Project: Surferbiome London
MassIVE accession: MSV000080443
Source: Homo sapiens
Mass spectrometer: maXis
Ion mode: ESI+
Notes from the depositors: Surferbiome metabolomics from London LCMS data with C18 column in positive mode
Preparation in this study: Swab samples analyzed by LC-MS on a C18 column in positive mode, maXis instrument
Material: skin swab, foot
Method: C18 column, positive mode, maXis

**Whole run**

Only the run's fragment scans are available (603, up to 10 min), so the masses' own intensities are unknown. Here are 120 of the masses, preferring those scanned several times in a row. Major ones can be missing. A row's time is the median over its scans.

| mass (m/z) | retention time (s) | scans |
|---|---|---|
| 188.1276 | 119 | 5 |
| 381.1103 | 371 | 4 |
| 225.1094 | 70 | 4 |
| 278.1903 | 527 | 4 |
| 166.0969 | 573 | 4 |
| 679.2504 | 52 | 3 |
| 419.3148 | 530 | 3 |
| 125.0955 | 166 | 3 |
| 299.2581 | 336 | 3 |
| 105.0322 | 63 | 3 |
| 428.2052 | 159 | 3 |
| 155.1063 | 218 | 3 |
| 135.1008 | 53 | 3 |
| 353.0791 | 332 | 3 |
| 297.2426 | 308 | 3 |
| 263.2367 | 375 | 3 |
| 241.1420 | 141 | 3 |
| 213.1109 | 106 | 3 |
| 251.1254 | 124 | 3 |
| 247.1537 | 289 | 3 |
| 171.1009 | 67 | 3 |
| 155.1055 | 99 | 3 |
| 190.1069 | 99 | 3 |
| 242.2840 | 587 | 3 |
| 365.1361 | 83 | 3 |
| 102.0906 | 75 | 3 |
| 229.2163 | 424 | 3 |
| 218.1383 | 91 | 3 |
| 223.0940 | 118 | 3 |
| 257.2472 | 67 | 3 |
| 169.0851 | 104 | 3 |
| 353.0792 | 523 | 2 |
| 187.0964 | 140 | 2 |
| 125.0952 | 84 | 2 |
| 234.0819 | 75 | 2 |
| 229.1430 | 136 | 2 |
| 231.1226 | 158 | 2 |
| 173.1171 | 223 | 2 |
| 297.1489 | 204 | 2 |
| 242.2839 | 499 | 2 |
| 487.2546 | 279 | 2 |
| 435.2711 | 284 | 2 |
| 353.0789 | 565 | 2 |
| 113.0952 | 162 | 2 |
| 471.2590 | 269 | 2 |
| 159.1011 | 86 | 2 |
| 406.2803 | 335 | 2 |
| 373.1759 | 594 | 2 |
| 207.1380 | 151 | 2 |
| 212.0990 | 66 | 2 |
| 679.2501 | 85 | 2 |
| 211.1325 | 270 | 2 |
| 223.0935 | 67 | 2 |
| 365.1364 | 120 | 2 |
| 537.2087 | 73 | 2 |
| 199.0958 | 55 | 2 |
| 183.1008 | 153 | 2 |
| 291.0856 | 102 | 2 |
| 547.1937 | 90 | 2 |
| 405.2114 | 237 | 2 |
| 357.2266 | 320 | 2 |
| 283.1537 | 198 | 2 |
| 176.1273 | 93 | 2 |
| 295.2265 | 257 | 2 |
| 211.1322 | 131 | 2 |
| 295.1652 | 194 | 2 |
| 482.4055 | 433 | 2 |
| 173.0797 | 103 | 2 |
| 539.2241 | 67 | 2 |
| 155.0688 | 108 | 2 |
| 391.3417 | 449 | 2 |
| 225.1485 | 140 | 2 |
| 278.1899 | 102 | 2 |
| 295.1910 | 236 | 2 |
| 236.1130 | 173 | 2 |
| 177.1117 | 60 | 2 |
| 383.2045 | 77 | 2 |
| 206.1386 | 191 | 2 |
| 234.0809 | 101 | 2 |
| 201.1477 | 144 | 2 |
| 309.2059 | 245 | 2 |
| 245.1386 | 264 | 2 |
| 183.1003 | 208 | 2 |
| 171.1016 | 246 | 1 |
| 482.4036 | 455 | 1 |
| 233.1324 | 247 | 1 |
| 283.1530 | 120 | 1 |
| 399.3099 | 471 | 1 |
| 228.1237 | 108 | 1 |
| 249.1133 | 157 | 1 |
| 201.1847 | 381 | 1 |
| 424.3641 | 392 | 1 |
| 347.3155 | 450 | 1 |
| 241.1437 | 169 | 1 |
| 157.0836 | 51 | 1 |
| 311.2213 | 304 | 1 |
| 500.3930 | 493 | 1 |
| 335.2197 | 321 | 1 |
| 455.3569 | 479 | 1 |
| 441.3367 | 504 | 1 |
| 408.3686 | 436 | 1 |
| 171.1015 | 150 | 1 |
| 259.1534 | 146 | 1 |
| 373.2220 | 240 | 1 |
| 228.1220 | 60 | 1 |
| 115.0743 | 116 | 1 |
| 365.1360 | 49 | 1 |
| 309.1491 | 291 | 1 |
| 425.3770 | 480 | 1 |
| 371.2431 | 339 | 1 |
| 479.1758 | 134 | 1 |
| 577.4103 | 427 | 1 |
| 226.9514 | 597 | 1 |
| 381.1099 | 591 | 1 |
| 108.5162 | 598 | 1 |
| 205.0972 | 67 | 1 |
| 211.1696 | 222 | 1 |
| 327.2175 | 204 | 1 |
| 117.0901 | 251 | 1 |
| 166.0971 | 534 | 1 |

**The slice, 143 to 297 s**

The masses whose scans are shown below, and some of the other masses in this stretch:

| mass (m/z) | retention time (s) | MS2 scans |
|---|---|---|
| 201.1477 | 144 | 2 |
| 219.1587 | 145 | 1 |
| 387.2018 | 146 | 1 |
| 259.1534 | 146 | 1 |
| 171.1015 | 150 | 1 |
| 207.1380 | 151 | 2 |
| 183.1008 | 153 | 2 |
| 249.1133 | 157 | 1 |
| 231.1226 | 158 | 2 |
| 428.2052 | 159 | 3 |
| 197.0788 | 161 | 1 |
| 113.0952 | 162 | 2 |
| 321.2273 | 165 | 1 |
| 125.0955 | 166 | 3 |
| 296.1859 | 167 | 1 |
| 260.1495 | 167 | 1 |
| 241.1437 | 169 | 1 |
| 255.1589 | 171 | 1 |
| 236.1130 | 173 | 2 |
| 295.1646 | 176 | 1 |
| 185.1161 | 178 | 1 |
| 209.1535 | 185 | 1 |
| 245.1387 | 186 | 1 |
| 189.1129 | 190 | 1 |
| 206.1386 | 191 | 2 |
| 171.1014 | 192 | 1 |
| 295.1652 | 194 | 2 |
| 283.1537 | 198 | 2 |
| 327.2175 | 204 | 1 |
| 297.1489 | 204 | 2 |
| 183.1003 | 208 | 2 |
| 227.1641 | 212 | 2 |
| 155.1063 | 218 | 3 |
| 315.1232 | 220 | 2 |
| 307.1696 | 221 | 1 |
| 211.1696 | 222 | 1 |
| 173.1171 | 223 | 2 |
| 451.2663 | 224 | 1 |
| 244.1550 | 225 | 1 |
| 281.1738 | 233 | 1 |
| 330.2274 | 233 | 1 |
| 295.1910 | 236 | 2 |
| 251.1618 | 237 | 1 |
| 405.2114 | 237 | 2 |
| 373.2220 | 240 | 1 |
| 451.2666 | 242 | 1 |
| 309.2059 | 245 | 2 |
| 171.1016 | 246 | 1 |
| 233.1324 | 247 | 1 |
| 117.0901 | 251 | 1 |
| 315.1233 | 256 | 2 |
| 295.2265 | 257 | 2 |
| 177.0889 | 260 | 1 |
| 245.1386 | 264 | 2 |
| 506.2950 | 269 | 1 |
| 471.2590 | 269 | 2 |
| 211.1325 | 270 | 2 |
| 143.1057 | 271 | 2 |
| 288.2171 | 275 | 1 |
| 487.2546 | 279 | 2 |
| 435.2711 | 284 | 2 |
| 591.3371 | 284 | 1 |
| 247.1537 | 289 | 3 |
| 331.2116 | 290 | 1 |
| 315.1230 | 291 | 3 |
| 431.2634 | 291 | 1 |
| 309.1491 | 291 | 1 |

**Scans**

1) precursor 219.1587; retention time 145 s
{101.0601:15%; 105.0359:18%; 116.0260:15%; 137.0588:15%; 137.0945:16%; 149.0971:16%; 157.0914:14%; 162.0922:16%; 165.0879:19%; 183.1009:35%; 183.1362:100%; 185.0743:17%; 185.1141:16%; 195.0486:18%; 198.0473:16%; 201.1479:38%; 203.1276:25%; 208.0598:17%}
Best ion formula, uncertain: C11H23O4+. Some main peaks are unassigned, so the spectrum may be mixed.

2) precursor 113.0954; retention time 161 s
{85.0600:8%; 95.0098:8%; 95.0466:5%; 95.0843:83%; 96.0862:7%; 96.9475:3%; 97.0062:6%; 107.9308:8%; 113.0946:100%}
Neutral losses: H2O to 95.0843. Small ions: 95.0843 C7H11+.

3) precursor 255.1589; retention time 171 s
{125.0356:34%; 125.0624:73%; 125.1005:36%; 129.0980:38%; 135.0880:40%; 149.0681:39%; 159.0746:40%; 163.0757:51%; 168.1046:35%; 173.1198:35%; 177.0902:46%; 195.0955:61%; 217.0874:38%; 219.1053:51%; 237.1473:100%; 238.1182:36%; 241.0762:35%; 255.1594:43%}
Best ion formula, uncertain: C14H23O4+. Some main peaks are unassigned, so the spectrum may be mixed.

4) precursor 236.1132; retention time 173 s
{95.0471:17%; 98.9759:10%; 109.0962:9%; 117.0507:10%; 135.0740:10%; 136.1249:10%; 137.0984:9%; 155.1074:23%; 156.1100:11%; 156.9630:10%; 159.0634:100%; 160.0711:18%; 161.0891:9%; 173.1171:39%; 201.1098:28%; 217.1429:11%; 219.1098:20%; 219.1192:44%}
Best ion formula, uncertain: C9H18NO6+. A better scan would help confirm this. Some main peaks are unassigned, so the spectrum may be mixed.

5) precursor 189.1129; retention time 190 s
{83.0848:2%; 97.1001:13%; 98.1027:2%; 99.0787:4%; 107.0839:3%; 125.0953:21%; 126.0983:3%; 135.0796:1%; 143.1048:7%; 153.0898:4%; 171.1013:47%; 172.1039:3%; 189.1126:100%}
[M+H]+ of Azelaic acid (C9H16O4); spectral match. O=C(O)CCCCCCCC(=O)O In shorthand, FA 9:1;O2. Compound class: Fatty Acyls.
Fragment ions: m/z 83.0848 C6H11+ | m/z 97.1001 C7H13+ (loss of C2H4O4) | m/z 125.0953 C8H13O+ (loss of CH2O2 + H2O) | m/z 135.0796 C9H11O+ (loss of 3 H2O) | m/z 153.0898 C9H13O2+ (loss of 2 H2O) | m/z 171.1013 C9H15O3+ (loss of H2O) | m/z 189.1126 C9H17O4+ precursor

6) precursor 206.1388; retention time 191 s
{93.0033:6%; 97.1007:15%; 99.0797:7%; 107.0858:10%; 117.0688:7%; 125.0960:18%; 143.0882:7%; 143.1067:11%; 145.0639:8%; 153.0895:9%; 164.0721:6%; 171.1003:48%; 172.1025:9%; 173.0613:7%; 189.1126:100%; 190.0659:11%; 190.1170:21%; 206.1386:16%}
Appears at about the same time as scan 5, and the two masses fit one molecule, C9H16O4, as [M+H]+ there and [M+NH4]+ here. The ion is then C9H20NO4+.

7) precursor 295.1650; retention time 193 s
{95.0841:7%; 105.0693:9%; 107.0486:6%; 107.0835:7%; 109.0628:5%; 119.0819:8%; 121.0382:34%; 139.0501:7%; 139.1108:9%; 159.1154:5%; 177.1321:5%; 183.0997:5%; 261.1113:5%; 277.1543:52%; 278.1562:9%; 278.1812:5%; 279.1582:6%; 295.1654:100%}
Best ion formula, uncertain: C15H23N2O4+. Confidence 0.57.
Fragment ions: m/z 105.0693 C8H9+ | m/z 107.0486 C7H7O+ | m/z 119.0819 C4H11N2O2+ | m/z 121.0382 C6H5N2O+ | m/z 139.0501 C6H7N2O2+ | m/z 139.1108 C9H15O+ | m/z 159.1154 C12H15+ | m/z 183.0997 C10H15O3+ | m/z 277.1543 C15H21N2O3+ (loss of H2O) | m/z 295.1654 C15H23N2O4+ precursor

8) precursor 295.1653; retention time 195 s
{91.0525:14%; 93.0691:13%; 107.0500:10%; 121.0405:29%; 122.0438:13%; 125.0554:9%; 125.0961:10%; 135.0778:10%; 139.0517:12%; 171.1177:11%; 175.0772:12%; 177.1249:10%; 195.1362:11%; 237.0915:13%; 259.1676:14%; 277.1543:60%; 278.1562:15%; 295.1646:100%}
Best ion formula, uncertain: C15H23N2O4+.

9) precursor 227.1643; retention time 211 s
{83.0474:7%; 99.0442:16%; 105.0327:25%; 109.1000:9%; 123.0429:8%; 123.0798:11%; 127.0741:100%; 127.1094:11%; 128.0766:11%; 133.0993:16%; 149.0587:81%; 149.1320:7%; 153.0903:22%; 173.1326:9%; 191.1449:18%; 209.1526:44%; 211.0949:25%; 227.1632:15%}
Ion C13H23O3+, likely [M+H]+ of C13H22O3; structure open. Confidence 0.84.
Fragment ions: m/z 99.0442 C5H7O2+ | m/z 105.0327 C7H5O+ | m/z 109.1000 C8H13+ | m/z 123.0429 C7H7O2+ | m/z 123.0798 C8H11O+ | m/z 127.0741 C7H11O2+ | m/z 149.1320 C11H17+ (loss of C2H6O3) | m/z 153.0903 C9H13O2+ (loss of C4H10O) | m/z 173.1326 C13H17+ (loss of 3 H2O) | m/z 209.1526 C13H21O2+ (loss of H2O) | m/z 227.1632 C13H23O3+ precursor

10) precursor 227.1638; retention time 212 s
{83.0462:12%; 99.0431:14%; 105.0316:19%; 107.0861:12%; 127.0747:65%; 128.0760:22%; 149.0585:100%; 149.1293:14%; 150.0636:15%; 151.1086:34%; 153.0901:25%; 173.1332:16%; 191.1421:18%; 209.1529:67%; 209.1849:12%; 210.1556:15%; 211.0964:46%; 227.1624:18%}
The ion is C13H23O3+. Another ion of the same compound would help confirm this. Some main peaks are unassigned, so the spectrum may be mixed.

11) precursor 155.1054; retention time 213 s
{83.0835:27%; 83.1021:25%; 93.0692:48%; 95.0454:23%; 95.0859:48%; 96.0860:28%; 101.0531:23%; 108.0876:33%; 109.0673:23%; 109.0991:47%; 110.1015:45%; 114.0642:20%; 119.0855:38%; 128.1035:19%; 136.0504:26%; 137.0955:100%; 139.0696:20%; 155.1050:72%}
Neutral losses: CH2O2 to 109.0991. Small ions: 95.0859 C7H11+, 93.0692 C7H9+.

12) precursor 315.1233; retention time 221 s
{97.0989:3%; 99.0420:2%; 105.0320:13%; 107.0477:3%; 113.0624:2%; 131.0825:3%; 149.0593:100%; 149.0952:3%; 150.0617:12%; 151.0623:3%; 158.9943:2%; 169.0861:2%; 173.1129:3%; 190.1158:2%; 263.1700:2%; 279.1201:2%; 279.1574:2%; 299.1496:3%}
Ion C18H19O5+, likely [M+H]+ of C18H18O5; structure open. A better scan would help confirm this. Confidence 0.83.
Possible structures for C18H18O5 [M+H]+ (probability): Diethylene glycol dibenzoate, O=C(OCCOCCOC(=O)c1ccccc1)c1ccccc1, p=39% | other, p=61%
Fragment ions: m/z 149.0593 C9H9O2+

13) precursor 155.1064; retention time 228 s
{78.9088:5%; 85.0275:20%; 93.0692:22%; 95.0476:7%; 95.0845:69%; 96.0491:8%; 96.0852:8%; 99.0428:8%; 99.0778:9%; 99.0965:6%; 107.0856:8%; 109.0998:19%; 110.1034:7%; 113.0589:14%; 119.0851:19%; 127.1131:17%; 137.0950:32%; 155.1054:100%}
Ion C9H15O2+, likely [M+H]+ of C9H14O2; structure open. Confidence 0.88.
Possible structures for C9H14O2 [M+H]+ (probability): 5-pent-1-enyloxolan-2-one, CCCC=CC1CCC(=O)O1, p=7% | 5-(3-methylbut-1-enyl)oxolan-2-one, CC(C)C=CC1CCC(=O)O1, p=4% | other, p=89%
Fragment ions: m/z 85.0275 C4H5O2+ (loss of C5H10) | m/z 93.0692 C7H9+ (loss of C2H6O2) | m/z 95.0845 C7H11+ (loss of C2H4O2) | m/z 99.0428 C5H7O2+ (loss of C4H8) | m/z 107.0856 C8H11+ (loss of CH4O2) | m/z 109.0998 C8H13+ (loss of CH2O2) | m/z 113.0589 C6H9O2+ (loss of C3H6) | m/z 119.0851 C9H11+ (loss of 2 H2O) | m/z 137.0950 C9H13O+ (loss of H2O) | m/z 155.1054 C9H15O2+ precursor

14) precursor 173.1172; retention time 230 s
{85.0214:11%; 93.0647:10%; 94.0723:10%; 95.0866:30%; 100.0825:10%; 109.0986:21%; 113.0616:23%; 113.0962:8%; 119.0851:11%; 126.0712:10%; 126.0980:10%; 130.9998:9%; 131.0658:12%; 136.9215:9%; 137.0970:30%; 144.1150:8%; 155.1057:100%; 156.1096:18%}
The ion is C9H17O3+. A better scan would help confirm this.

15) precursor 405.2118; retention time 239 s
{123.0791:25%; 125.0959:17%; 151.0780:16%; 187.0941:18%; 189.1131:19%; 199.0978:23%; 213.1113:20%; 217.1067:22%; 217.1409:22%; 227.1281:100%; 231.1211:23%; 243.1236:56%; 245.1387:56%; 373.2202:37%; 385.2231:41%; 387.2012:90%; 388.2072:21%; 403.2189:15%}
Best ion formula, uncertain: C19H33O9+.
Fragment ions: m/z 123.0791 C8H11O+ | m/z 125.0959 C8H13O+ | m/z 213.1113 C11H17O4+ | m/z 217.1067 C10H17O5+ | m/z 227.1281 C12H19O4+ | m/z 231.1211 C11H19O5+ | m/z 245.1387 C12H21O5+ | m/z 387.2012 C19H31O8+ (loss of H2O)

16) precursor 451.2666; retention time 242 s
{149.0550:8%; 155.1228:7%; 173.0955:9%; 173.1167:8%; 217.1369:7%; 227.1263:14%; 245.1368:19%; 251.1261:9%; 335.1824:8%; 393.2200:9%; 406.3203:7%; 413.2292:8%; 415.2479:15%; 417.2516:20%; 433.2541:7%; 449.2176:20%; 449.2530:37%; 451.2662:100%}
Neutral losses: H2O to 433.2541.

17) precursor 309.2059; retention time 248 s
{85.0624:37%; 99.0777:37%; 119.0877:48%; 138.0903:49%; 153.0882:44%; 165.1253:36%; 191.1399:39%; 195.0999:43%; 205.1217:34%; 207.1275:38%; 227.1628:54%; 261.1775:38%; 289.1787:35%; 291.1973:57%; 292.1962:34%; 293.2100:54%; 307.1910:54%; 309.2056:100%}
Best ion formula, uncertain: C18H29O4+.

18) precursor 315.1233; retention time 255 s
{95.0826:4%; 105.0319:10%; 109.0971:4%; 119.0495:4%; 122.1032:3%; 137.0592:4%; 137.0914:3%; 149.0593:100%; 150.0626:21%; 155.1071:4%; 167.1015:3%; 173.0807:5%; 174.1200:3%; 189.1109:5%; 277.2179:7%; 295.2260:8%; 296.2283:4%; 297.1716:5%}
Ion C18H19O5+, likely [M+H]+ of C18H18O5; structure open. Confidence 0.82.
Possible structures for C18H18O5 [M+H]+ (probability): Diethylene glycol dibenzoate, O=C(OCCOCCOC(=O)c1ccccc1)c1ccccc1, p=43% | other, p=57%
Fragment ions: m/z 149.0593 C9H9O2+ | m/z 173.0807 C8H13O4+

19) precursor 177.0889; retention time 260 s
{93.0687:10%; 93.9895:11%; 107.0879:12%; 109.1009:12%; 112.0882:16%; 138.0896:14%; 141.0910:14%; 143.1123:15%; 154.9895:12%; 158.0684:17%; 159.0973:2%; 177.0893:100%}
The ion is C9H14NaO2+. Another ion of the same compound would help confirm this.

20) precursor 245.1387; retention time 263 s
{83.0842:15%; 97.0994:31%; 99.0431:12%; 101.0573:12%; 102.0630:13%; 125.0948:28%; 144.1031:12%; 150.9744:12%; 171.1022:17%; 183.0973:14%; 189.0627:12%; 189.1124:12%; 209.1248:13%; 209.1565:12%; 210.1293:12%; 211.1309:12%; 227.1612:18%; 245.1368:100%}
Best ion formula, uncertain: C12H21O5+. A better scan would help confirm this. Some main peaks are unassigned, so the spectrum may be mixed.

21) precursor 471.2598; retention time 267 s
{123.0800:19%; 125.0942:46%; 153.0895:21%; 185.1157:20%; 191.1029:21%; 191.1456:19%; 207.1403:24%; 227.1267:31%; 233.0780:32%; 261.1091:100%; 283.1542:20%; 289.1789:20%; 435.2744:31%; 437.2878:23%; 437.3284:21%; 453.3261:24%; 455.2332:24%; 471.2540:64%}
Best ion formula, uncertain: C24H39O9+. Another ion of the same compound would help confirm this. Some main peaks are unassigned, so the spectrum may be mixed.

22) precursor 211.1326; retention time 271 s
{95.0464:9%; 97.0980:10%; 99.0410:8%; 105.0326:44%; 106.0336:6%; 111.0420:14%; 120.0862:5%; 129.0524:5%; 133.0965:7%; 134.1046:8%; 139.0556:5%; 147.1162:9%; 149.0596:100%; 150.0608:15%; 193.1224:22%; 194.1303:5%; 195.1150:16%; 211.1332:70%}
Ion C12H19O3+, likely [M+H]+ of C12H18O3; structure open. Confidence 0.70.
Fragment ions: m/z 105.0326 C7H5O+ | m/z 147.1162 C11H15+ (loss of CH2O2 + H2O) | m/z 149.0596 C9H9O2+ | m/z 193.1224 C12H17O2+ (loss of H2O) | m/z 211.1332 C12H19O3+ precursor

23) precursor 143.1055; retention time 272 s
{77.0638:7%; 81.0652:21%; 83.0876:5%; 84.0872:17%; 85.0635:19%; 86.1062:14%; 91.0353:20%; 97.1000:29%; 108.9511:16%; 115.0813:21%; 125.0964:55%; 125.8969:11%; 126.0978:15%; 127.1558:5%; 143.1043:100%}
Neutral losses: CH2O2 to 97.1000. Small ions: 125.0964 C8H13O+, 97.1000 C7H13+.

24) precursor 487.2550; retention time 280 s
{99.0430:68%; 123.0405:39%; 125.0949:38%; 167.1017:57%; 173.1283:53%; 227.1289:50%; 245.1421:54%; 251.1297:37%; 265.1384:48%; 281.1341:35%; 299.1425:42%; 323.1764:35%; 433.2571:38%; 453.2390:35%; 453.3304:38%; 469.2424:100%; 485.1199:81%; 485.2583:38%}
Neutral losses: H2O to 469.2424.

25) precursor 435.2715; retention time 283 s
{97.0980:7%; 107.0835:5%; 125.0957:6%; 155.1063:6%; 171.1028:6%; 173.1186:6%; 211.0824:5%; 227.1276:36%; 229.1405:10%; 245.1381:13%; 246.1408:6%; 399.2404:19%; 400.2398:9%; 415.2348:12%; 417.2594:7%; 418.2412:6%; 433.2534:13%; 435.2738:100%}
Neutral losses: NH3 to 418.2412, H2O to 417.2594. Small ions: 155.1063 C9H15O2+.

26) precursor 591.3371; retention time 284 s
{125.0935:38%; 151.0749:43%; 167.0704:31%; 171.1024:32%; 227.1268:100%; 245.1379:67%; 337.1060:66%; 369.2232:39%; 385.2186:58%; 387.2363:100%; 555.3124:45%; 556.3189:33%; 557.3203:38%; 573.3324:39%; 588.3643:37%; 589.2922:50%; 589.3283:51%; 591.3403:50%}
Neutral losses: 2 H2O to 555.3124. Small ions: 167.0704 C9H11O3+.

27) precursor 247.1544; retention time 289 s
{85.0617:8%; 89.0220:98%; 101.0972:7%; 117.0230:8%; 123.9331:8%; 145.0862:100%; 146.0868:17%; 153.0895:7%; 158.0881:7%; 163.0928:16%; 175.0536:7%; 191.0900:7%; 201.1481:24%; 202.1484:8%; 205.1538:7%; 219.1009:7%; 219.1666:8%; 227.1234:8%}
Ion C12H23O5+, likely [M+H]+ of C12H22O5; structure open. Confidence 0.72.
Possible structures for C12H22O5 [M+H]+ (probability): butyl 2-(2-butoxy-2-oxoethoxy)acetate, CCCCOC(=O)COCC(=O)OCCCC, p=20% | dibutyl (s)-malate, CCCCOC(=O)CC(O)C(=O)OCCCC, p=5% | other, p=75%
Fragment ions: m/z 89.0220 C3H5O3+ | m/z 145.0862 C7H13O3+ | m/z 153.0895 C9H13O2+ | m/z 191.0900 C8H15O5+ (loss of C4H8) | m/z 201.1481 C11H21O3+ (loss of CH2O2)

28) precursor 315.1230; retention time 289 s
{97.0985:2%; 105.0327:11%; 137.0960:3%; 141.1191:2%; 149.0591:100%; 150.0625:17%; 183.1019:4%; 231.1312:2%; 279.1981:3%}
[M+H]+ of C18H18O5; best candidate, uncertain: Diethylene glycol dibenzoate, O=C(OCCOCCOC(=O)c1ccccc1)c1ccccc1. A better scan would help confirm this. Confidence 0.50.
Possible structures for C18H18O5 [M+H]+ (probability): Diethylene glycol dibenzoate, O=C(OCCOCCOC(=O)c1ccccc1)c1ccccc1, p=50% | other, p=50%
Fragment ions: m/z 105.0327 C7H5O+ | m/z 149.0591 C9H9O2+

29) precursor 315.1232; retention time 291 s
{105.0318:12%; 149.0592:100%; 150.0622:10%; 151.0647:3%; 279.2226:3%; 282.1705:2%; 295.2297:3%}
[M+H]+ of C18H18O5; best candidate, uncertain: Diethylene glycol dibenzoate, O=C(OCCOCCOC(=O)c1ccccc1)c1ccccc1. A better scan would help confirm this. Confidence 0.50.
Possible structures for C18H18O5 [M+H]+ (probability): Diethylene glycol dibenzoate, O=C(OCCOCCOC(=O)c1ccccc1)c1ccccc1, p=50% | other, p=50%
Fragment ions: m/z 149.0592 C9H9O2+

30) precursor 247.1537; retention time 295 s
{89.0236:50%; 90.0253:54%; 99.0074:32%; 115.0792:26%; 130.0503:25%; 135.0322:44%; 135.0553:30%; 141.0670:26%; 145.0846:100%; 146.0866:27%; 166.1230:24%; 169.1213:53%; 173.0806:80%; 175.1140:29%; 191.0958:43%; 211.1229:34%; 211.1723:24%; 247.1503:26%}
Ion C12H23O5+, likely [M+H]+ of C12H22O5; structure open. Some main peaks are unassigned, so the spectrum may be mixed.

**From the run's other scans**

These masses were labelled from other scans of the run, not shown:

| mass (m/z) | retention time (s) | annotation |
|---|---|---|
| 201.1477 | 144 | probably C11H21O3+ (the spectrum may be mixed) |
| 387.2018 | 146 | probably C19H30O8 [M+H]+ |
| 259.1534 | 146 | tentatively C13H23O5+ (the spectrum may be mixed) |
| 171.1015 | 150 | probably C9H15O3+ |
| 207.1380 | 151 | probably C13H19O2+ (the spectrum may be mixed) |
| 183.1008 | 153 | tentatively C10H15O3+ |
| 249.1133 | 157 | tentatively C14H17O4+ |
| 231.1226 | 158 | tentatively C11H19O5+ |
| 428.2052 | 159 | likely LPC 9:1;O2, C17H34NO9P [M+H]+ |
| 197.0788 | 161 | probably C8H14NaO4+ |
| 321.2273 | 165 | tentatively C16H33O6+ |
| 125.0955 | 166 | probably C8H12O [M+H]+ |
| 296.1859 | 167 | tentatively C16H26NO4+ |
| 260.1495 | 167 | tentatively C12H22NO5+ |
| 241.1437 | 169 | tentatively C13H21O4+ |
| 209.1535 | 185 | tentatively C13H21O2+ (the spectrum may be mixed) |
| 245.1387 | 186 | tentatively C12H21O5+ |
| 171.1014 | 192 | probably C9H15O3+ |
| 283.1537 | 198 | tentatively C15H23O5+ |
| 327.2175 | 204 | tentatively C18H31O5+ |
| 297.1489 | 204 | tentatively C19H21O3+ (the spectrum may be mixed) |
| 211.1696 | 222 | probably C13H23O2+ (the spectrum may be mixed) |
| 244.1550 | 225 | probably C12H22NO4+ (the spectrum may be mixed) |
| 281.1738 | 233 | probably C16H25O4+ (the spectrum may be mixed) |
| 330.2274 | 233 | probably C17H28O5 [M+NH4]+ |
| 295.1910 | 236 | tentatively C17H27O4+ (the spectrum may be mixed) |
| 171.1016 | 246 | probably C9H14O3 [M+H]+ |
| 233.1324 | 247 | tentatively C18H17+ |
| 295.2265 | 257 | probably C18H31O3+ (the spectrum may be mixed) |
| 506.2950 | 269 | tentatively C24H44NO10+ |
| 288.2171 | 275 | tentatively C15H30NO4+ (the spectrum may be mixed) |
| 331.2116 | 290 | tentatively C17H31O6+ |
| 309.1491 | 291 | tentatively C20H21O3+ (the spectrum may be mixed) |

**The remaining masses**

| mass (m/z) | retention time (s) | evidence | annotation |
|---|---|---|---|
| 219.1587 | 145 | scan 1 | tentatively C11H23O4+ (the spectrum may be mixed) |
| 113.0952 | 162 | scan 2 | unlabelled |
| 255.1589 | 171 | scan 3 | tentatively C14H23O4+ (the spectrum may be mixed) |
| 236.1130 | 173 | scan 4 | tentatively C9H18NO6+ (the spectrum may be mixed) |
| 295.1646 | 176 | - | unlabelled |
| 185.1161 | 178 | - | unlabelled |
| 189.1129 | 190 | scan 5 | putatively Azelaic acid, C9H16O4 [M+H]+ |
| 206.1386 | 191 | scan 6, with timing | probably [M+NH4]+ of the molecule that gives 189.1129 (putatively Azelaic acid) |
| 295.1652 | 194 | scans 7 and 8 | tentatively C15H23N2O4+ |
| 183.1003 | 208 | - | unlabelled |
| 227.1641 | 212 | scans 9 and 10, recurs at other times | probably C13H22O3 [M+H]+ (perhaps background, or a peak's tail) |
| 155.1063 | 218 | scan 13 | probably C9H14O2 [M+H]+ |
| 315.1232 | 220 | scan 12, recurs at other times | probably C18H18O5 [M+H]+ (perhaps background, or a peak's tail) |
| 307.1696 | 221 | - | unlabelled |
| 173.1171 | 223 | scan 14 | probably C9H17O3+ |
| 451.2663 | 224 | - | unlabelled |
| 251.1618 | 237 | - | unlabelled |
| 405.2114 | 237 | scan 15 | tentatively C19H33O9+ |
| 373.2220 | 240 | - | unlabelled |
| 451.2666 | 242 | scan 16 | unlabelled |
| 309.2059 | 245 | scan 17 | tentatively C18H29O4+ |
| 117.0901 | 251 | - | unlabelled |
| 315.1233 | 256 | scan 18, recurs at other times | probably C18H18O5 [M+H]+ (perhaps background, or a peak's tail) |
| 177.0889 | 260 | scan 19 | probably C9H14NaO2+ |
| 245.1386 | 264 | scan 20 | tentatively C12H21O5+ (the spectrum may be mixed) |
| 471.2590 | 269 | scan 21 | tentatively C24H39O9+ (the spectrum may be mixed) |
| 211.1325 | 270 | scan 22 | probably C12H18O3 [M+H]+ |
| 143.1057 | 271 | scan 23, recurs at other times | unlabelled (perhaps background, or a peak's tail) |
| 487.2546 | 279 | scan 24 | unlabelled |
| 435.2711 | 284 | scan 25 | unlabelled |
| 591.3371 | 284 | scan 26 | unlabelled |
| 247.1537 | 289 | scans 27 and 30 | probably C12H22O5 [M+H]+ |
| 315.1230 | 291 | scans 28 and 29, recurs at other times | tentatively Diethylene glycol dibenzoate, C18H18O5 [M+H]+, usually a lab contaminant (perhaps background, or a peak's tail) |
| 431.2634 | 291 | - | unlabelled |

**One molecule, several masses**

- At 190 s, 2 masses probably come from one molecule, putatively Azelaic acid (C9H16O4): 189.1129 [M+H]+ and 206.1386 [M+NH4]+.